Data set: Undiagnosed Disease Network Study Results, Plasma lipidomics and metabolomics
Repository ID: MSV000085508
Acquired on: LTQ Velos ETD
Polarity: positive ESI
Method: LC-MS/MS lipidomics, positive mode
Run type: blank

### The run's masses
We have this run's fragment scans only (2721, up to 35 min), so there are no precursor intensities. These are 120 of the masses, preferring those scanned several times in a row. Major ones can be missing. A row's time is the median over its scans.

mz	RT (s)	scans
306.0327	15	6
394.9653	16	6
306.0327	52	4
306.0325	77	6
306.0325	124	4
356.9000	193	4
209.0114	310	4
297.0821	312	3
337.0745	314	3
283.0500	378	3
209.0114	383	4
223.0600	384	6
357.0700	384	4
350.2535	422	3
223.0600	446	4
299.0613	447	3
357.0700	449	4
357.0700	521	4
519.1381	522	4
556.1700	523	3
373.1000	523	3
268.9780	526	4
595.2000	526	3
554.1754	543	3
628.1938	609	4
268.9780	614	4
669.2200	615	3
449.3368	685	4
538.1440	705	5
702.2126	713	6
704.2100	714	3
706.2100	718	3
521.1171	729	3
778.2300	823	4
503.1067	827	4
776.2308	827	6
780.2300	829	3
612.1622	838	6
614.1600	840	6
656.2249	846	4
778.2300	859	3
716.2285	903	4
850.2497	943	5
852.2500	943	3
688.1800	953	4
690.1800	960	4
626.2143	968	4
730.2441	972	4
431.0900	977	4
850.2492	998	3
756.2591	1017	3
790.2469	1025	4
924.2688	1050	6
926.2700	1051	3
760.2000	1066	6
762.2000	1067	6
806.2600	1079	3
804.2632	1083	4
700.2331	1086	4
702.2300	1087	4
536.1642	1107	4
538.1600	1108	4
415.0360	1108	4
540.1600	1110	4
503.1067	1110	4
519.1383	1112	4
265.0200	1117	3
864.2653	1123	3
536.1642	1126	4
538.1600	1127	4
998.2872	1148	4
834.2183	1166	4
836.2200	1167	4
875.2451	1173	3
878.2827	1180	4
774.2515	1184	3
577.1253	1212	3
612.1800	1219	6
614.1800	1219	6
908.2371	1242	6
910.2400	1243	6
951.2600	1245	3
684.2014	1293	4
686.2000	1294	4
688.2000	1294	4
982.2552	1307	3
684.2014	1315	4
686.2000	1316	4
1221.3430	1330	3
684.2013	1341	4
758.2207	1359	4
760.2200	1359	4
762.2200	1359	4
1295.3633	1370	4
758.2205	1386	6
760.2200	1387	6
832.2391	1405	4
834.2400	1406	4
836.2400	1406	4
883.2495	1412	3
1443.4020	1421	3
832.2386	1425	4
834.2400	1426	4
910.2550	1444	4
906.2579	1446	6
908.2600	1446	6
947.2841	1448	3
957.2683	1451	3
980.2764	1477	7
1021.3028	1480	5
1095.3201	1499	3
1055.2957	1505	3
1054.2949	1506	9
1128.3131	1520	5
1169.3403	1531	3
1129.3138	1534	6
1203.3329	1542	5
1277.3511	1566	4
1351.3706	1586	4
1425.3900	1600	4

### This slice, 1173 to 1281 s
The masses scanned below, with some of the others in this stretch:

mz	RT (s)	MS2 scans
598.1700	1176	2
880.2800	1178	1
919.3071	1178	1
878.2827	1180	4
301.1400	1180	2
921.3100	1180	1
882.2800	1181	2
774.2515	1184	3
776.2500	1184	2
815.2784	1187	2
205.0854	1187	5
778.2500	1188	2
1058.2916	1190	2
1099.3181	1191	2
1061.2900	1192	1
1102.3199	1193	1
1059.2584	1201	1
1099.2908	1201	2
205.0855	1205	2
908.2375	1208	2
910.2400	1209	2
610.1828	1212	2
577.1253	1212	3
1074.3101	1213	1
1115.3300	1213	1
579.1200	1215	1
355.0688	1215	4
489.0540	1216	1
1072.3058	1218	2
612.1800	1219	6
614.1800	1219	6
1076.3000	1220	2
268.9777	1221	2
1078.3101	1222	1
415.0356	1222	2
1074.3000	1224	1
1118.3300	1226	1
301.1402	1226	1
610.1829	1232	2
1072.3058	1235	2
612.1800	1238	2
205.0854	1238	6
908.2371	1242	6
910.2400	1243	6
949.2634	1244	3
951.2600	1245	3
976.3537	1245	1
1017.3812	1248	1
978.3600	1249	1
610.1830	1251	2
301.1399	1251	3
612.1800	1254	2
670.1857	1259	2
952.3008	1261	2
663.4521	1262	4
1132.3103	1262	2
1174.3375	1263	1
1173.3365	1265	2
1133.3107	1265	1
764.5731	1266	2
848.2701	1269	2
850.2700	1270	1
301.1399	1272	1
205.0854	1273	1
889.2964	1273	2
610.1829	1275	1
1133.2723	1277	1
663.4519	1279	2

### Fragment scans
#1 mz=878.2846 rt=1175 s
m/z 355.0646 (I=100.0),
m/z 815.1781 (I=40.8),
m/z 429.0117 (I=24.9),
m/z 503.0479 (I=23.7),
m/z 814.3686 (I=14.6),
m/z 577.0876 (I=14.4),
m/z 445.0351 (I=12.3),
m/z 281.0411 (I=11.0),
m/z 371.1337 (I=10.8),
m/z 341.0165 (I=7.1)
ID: Reads as siloxane background ion. A better scan would help confirm this.

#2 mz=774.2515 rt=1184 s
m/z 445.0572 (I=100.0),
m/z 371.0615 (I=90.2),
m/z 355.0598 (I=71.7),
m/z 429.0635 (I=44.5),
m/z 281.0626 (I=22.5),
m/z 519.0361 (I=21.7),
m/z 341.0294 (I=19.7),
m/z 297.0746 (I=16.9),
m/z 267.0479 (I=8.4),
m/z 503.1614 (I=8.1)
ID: Reads as siloxane background ion. A better scan would help confirm this.

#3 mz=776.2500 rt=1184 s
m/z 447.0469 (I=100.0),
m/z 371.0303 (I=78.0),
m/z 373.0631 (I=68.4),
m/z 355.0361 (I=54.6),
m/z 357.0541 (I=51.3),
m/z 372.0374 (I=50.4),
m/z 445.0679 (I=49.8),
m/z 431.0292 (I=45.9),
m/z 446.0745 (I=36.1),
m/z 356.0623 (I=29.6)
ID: Reads as siloxane background ion. A better scan would help confirm this.

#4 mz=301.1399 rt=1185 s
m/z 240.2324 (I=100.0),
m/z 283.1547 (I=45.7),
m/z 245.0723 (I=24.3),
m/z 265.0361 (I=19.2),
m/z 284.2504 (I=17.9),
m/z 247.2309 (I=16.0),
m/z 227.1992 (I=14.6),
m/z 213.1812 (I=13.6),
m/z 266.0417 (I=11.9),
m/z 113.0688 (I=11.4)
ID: The ion is C16H22NaO4+. Another ion of the same compound would help confirm this. Much of the strong signal is not assigned to this ion.

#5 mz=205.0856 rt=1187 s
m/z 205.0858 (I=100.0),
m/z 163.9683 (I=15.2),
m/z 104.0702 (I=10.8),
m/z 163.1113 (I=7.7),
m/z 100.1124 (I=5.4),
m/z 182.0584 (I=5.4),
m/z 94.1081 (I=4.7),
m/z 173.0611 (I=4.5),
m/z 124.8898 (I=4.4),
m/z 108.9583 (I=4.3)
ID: Tentative composition C12H13O3+. A better scan would help confirm this.

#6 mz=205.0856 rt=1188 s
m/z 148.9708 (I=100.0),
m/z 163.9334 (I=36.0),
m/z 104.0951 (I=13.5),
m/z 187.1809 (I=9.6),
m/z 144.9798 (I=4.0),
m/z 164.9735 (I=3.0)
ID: Tentative composition C12H13O3+. A better scan would help confirm this. Much of the strong signal is not assigned to this ion.

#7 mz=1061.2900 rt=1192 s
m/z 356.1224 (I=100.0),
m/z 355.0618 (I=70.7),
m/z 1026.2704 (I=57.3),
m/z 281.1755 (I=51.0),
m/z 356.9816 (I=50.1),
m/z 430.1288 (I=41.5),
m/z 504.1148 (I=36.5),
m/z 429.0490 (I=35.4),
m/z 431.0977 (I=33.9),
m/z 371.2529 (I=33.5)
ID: Tentative composition C52H53O24+.
Assigned peaks:
- 281.1755 = C16H25O4+
- 429.0490 = C13H17O16+
- 431.0977 = C21H19O10+

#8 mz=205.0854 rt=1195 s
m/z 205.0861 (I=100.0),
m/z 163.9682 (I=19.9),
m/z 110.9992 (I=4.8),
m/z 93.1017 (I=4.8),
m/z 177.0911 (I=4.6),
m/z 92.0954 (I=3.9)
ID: Tentative composition C12H13O3+. A better scan would help confirm this.

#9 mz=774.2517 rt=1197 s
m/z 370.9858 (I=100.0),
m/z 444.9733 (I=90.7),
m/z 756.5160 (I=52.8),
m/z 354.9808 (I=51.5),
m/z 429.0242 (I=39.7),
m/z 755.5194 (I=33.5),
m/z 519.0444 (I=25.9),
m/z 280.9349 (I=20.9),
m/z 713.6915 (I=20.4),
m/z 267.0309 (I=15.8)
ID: Reads as siloxane background ion. A better scan would help confirm this.

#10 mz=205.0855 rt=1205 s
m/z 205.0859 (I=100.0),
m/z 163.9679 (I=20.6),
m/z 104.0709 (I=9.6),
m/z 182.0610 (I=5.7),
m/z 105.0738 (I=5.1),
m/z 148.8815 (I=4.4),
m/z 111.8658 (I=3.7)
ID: Tentative composition C12H13O3+. A better scan would help confirm this.

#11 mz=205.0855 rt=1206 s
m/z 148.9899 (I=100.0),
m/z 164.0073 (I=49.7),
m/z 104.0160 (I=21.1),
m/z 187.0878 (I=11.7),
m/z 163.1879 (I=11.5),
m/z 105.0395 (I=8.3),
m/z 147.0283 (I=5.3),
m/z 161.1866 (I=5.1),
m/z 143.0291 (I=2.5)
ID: Tentative composition C12H13O3+. A better scan would help confirm this. Much of the strong signal is not assigned to this ion.

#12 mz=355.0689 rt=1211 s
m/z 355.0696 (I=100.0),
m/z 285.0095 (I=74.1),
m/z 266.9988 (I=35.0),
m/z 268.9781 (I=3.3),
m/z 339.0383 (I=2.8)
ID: Reads as siloxane background ion.

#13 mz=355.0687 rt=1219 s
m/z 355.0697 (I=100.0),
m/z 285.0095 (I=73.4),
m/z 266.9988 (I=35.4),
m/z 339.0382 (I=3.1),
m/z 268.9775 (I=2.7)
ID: Reads as siloxane background ion.

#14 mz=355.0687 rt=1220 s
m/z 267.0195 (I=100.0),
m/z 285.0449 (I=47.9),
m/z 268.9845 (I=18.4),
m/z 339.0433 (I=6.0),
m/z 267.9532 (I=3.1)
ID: Reads as siloxane background ion. A better scan would help confirm this.

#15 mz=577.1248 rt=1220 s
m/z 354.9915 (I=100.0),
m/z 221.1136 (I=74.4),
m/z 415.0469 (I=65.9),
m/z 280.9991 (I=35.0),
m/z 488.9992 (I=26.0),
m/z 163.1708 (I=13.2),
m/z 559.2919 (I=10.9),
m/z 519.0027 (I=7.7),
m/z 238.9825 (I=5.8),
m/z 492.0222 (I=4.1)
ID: Reads as siloxane background ion. A better scan would help confirm this.

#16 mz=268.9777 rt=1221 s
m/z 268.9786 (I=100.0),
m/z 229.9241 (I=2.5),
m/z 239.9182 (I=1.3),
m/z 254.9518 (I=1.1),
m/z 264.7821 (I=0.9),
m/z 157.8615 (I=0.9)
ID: Reads as inorganic or metal-containing ion. A better scan would help confirm this.

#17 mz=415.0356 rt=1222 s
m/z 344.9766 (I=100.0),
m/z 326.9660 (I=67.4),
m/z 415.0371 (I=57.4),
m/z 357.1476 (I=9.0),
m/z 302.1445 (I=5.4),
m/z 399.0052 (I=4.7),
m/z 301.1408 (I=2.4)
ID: Reads as inorganic or metal-containing ion.

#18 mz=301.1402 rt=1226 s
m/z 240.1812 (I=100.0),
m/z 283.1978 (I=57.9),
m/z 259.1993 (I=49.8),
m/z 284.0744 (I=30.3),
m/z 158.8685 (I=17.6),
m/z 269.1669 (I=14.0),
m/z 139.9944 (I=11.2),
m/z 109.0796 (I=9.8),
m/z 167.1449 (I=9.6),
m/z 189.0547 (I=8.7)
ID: The ion is C16H22NaO4+. Another ion of the same compound would help confirm this. Much of the strong signal is not assigned to this ion.

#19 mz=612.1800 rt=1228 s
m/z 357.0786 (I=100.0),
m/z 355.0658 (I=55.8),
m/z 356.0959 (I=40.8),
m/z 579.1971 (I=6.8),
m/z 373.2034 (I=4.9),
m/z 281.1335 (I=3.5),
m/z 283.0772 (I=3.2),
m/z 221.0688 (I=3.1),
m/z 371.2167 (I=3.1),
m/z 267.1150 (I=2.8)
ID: Reads as siloxane background ion. A better scan would help confirm this.

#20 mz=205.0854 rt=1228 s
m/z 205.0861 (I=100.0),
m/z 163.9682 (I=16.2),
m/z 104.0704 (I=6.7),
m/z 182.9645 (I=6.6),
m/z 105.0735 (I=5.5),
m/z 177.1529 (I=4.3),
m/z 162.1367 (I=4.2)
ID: Tentative composition C12H13O3+. A better scan would help confirm this.

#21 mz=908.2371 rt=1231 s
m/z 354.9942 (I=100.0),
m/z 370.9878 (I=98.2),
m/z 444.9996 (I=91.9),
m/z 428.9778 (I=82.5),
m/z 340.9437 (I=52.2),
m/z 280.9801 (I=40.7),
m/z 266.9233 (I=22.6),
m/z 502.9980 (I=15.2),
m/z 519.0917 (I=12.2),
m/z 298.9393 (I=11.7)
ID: Reads as siloxane background ion. A better scan would help confirm this.

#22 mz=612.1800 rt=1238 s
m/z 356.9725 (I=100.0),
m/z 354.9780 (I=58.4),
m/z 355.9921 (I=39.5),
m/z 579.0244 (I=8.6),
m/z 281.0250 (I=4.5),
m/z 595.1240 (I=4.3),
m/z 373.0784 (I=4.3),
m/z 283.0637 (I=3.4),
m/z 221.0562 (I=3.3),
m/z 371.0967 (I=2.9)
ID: Reads as siloxane background ion. A better scan would help confirm this.

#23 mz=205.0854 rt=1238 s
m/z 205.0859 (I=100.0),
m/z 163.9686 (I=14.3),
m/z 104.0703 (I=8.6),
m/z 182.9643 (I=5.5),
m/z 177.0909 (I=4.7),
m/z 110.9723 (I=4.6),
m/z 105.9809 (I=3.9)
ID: Tentative composition C12H13O3+. A better scan would help confirm this.

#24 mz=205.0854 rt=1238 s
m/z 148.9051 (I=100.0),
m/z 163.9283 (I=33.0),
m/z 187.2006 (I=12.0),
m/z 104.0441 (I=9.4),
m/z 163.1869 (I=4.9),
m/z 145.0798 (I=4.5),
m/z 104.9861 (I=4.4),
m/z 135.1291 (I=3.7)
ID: Tentative composition C12H13O3+. A better scan would help confirm this. Much of the strong signal is not assigned to this ion.

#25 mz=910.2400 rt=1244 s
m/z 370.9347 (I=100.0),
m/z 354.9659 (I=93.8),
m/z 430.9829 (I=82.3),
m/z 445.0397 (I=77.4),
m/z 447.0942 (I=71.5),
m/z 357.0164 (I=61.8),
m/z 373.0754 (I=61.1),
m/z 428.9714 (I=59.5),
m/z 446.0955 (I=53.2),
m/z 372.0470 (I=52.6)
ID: Reads as siloxane background ion. A better scan would help confirm this.

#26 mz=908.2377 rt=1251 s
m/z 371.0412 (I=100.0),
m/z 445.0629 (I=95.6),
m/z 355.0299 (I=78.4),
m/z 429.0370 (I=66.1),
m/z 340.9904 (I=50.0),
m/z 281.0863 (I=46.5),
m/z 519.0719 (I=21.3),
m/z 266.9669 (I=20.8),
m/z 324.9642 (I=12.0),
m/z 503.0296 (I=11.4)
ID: Reads as siloxane background ion. A better scan would help confirm this.

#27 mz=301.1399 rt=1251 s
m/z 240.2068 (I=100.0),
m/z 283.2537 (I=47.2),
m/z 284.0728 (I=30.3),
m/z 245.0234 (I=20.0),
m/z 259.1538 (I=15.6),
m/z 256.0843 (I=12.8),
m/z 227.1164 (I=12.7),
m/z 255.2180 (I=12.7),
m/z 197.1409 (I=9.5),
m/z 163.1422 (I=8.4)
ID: The ion is C16H22NaO4+. Another ion of the same compound would help confirm this. Much of the strong signal is not assigned to this ion.

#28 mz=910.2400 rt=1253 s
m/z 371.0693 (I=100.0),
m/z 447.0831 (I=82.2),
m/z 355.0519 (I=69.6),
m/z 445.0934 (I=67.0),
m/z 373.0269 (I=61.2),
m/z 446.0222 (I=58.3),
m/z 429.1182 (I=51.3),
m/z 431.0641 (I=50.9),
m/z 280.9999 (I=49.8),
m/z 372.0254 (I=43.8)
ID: Reads as siloxane background ion. A better scan would help confirm this.

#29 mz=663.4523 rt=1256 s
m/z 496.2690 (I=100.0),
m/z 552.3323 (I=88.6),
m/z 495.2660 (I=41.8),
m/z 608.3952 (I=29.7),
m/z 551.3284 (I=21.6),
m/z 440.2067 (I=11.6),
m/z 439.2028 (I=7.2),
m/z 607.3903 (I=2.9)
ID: [M+H]+ of C42H63O4P, probably Tris(2,4-di-tert-butylphenyl)phosphate, CC(C)(C)c1ccc(OP(=O)(Oc2ccc(C(C)(C)C)cc2C(C)(C)C)Oc2ccc(C(C)(C)C)cc2C(C)(C)C)c(C(C)(C)C)c1. Class: Organic phosphoric acids and derivatives.
Assigned peaks:
- 439.2028 = C26H32O4P+
- 495.2660 = C30H40O4P+ loss of C12H24
- 551.3284 = C34H48O4P+ loss of C8H16
- 552.3323 = C34H49O4P+•
- 608.3952 = C38H57O4P+•
Possible structures for C42H63O4P [M+H]+ (probability):
- Tris(2,4-di-tert-butylphenyl)phosphate, CC(C)(C)c1ccc(OP(=O)(Oc2ccc(C(C)(C)C)cc2C(C)(C)C)Oc2ccc(C(C)(C)C)cc2C(C)(C)C)c(C(C)(C)C)c1 (0.82)
- not listed (0.18)

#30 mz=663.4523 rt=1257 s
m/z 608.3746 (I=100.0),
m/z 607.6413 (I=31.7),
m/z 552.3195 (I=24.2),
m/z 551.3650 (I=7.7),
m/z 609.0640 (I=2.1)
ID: The ion is C42H64O4P+. A better scan would help confirm this. Much of the strong signal is not assigned to this ion.

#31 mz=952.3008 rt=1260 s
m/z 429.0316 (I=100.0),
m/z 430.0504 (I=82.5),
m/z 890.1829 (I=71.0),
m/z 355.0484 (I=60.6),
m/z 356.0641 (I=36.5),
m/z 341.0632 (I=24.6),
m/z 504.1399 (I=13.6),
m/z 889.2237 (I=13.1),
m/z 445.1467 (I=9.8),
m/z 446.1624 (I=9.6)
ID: Reads as siloxane background ion. A better scan would help confirm this.

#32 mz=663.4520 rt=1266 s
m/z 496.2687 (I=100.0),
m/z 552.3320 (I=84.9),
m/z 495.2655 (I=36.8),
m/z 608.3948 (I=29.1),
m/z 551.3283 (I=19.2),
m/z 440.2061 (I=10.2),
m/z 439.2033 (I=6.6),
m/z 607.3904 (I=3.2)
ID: [M+H]+ of C42H63O4P, probably Tris(2,4-di-tert-butylphenyl)phosphate, CC(C)(C)c1ccc(OP(=O)(Oc2ccc(C(C)(C)C)cc2C(C)(C)C)Oc2ccc(C(C)(C)C)cc2C(C)(C)C)c(C(C)(C)C)c1. Class: Organic phosphoric acids and derivatives.
Assigned peaks:
- 439.2033 = C26H32O4P+
- 495.2655 = C30H40O4P+ loss of C12H24
- 551.3283 = C34H48O4P+ loss of C8H16
- 552.3320 = C34H49O4P+•
- 608.3948 = C38H57O4P+•
Possible structures for C42H63O4P [M+H]+ (probability):
- Tris(2,4-di-tert-butylphenyl)phosphate, CC(C)(C)c1ccc(OP(=O)(Oc2ccc(C(C)(C)C)cc2C(C)(C)C)Oc2ccc(C(C)(C)C)cc2C(C)(C)C)c(C(C)(C)C)c1 (0.82)
- not listed (0.18)

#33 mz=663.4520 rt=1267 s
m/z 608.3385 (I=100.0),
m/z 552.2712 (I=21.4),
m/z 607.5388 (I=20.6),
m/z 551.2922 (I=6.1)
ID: The ion is C42H64O4P+. A better scan would help confirm this. Much of the strong signal is not assigned to this ion.

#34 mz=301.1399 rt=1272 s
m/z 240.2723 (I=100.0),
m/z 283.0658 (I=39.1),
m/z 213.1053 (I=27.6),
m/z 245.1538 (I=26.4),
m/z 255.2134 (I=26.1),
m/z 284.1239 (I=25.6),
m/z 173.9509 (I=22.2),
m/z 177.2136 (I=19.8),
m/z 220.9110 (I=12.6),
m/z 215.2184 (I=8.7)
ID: The ion is C16H22NaO4+. Another ion of the same compound would help confirm this. Much of the strong signal is not assigned to this ion.

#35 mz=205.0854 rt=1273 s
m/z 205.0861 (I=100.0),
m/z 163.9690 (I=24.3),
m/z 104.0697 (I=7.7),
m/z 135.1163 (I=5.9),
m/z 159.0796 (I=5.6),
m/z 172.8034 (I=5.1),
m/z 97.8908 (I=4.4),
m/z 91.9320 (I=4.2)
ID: Tentative composition C12H13O3+. A better scan would help confirm this.

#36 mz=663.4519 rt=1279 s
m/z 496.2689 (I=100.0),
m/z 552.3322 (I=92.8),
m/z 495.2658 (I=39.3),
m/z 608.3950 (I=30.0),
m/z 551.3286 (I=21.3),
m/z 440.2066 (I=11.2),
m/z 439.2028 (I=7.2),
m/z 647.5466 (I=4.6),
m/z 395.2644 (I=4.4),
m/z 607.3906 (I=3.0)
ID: [M+H]+ of C42H63O4P, probably Tris(2,4-di-tert-butylphenyl)phosphate, CC(C)(C)c1ccc(OP(=O)(Oc2ccc(C(C)(C)C)cc2C(C)(C)C)Oc2ccc(C(C)(C)C)cc2C(C)(C)C)c(C(C)(C)C)c1. Class: Organic phosphoric acids and derivatives.
Assigned peaks:
- 439.2028 = C26H32O4P+
- 495.2658 = C30H40O4P+ loss of C12H24
- 551.3286 = C34H48O4P+ loss of C8H16
- 552.3322 = C34H49O4P+•
- 608.3950 = C38H57O4P+•
Possible structures for C42H63O4P [M+H]+ (probability):
- Tris(2,4-di-tert-butylphenyl)phosphate, CC(C)(C)c1ccc(OP(=O)(Oc2ccc(C(C)(C)C)cc2C(C)(C)C)Oc2ccc(C(C)(C)C)cc2C(C)(C)C)c(C(C)(C)C)c1 (0.82)
- not listed (0.18)

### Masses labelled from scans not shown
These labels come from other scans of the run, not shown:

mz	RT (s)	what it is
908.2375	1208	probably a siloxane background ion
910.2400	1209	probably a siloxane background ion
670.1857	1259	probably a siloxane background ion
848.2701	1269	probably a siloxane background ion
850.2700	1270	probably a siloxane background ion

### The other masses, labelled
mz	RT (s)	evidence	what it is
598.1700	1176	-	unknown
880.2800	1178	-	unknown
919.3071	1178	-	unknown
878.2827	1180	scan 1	probably a siloxane background ion
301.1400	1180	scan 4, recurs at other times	probably C16H22NaO4+ (the spectrum may be mixed) (perhaps background, or a peak's tail)
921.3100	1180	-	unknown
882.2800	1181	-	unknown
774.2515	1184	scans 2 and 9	probably a siloxane background ion
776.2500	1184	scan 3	probably a siloxane background ion
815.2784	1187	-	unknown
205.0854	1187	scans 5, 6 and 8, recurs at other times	tentatively C12H13O3+ (perhaps background, or a peak's tail)
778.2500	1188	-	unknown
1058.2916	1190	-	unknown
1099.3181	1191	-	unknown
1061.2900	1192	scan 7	tentatively C52H53O24+
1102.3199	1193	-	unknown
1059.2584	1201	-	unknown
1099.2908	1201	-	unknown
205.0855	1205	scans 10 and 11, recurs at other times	tentatively C12H13O3+ (perhaps background, or a peak's tail)
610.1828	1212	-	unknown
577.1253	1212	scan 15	probably a siloxane background ion
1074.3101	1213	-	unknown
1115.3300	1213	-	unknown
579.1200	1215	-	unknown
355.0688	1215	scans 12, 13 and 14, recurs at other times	probably a siloxane background ion (perhaps background, or a peak's tail)
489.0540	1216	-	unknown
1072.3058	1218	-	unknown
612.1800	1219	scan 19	probably a siloxane background ion
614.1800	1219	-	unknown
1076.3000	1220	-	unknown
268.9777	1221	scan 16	probably an inorganic or metal-containing ion
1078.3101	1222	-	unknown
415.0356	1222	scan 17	probably an inorganic or metal-containing ion
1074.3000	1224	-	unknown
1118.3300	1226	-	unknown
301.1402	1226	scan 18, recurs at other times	probably C16H22NaO4+ (the spectrum may be mixed) (perhaps background, or a peak's tail)
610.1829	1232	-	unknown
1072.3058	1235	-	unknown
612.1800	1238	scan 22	probably a siloxane background ion
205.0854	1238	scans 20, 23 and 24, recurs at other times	tentatively C12H13O3+ (perhaps background, or a peak's tail)
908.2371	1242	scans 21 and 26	probably a siloxane background ion
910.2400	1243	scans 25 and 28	probably a siloxane background ion
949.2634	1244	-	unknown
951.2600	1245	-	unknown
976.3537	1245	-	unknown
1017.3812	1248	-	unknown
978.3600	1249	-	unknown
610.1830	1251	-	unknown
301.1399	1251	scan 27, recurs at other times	probably C16H22NaO4+ (the spectrum may be mixed) (perhaps background, or a peak's tail)
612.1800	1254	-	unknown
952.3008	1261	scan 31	probably a siloxane background ion
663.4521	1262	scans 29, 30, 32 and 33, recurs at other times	likely Tris(2,4-di-tert-butylphenyl)phosphate, C42H63O4P [M+H]+, usually a lab contaminant (perhaps background, or a peak's tail)
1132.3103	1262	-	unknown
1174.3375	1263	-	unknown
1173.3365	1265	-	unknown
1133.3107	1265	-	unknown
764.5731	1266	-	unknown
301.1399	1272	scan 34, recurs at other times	probably C16H22NaO4+ (the spectrum may be mixed) (perhaps background, or a peak's tail)
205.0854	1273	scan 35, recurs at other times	tentatively C12H13O3+ (perhaps background, or a peak's tail)
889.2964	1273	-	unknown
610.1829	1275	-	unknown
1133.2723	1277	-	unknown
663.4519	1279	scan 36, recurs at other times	likely Tris(2,4-di-tert-butylphenyl)phosphate, C42H63O4P [M+H]+, usually a lab contaminant (perhaps background, or a peak's tail)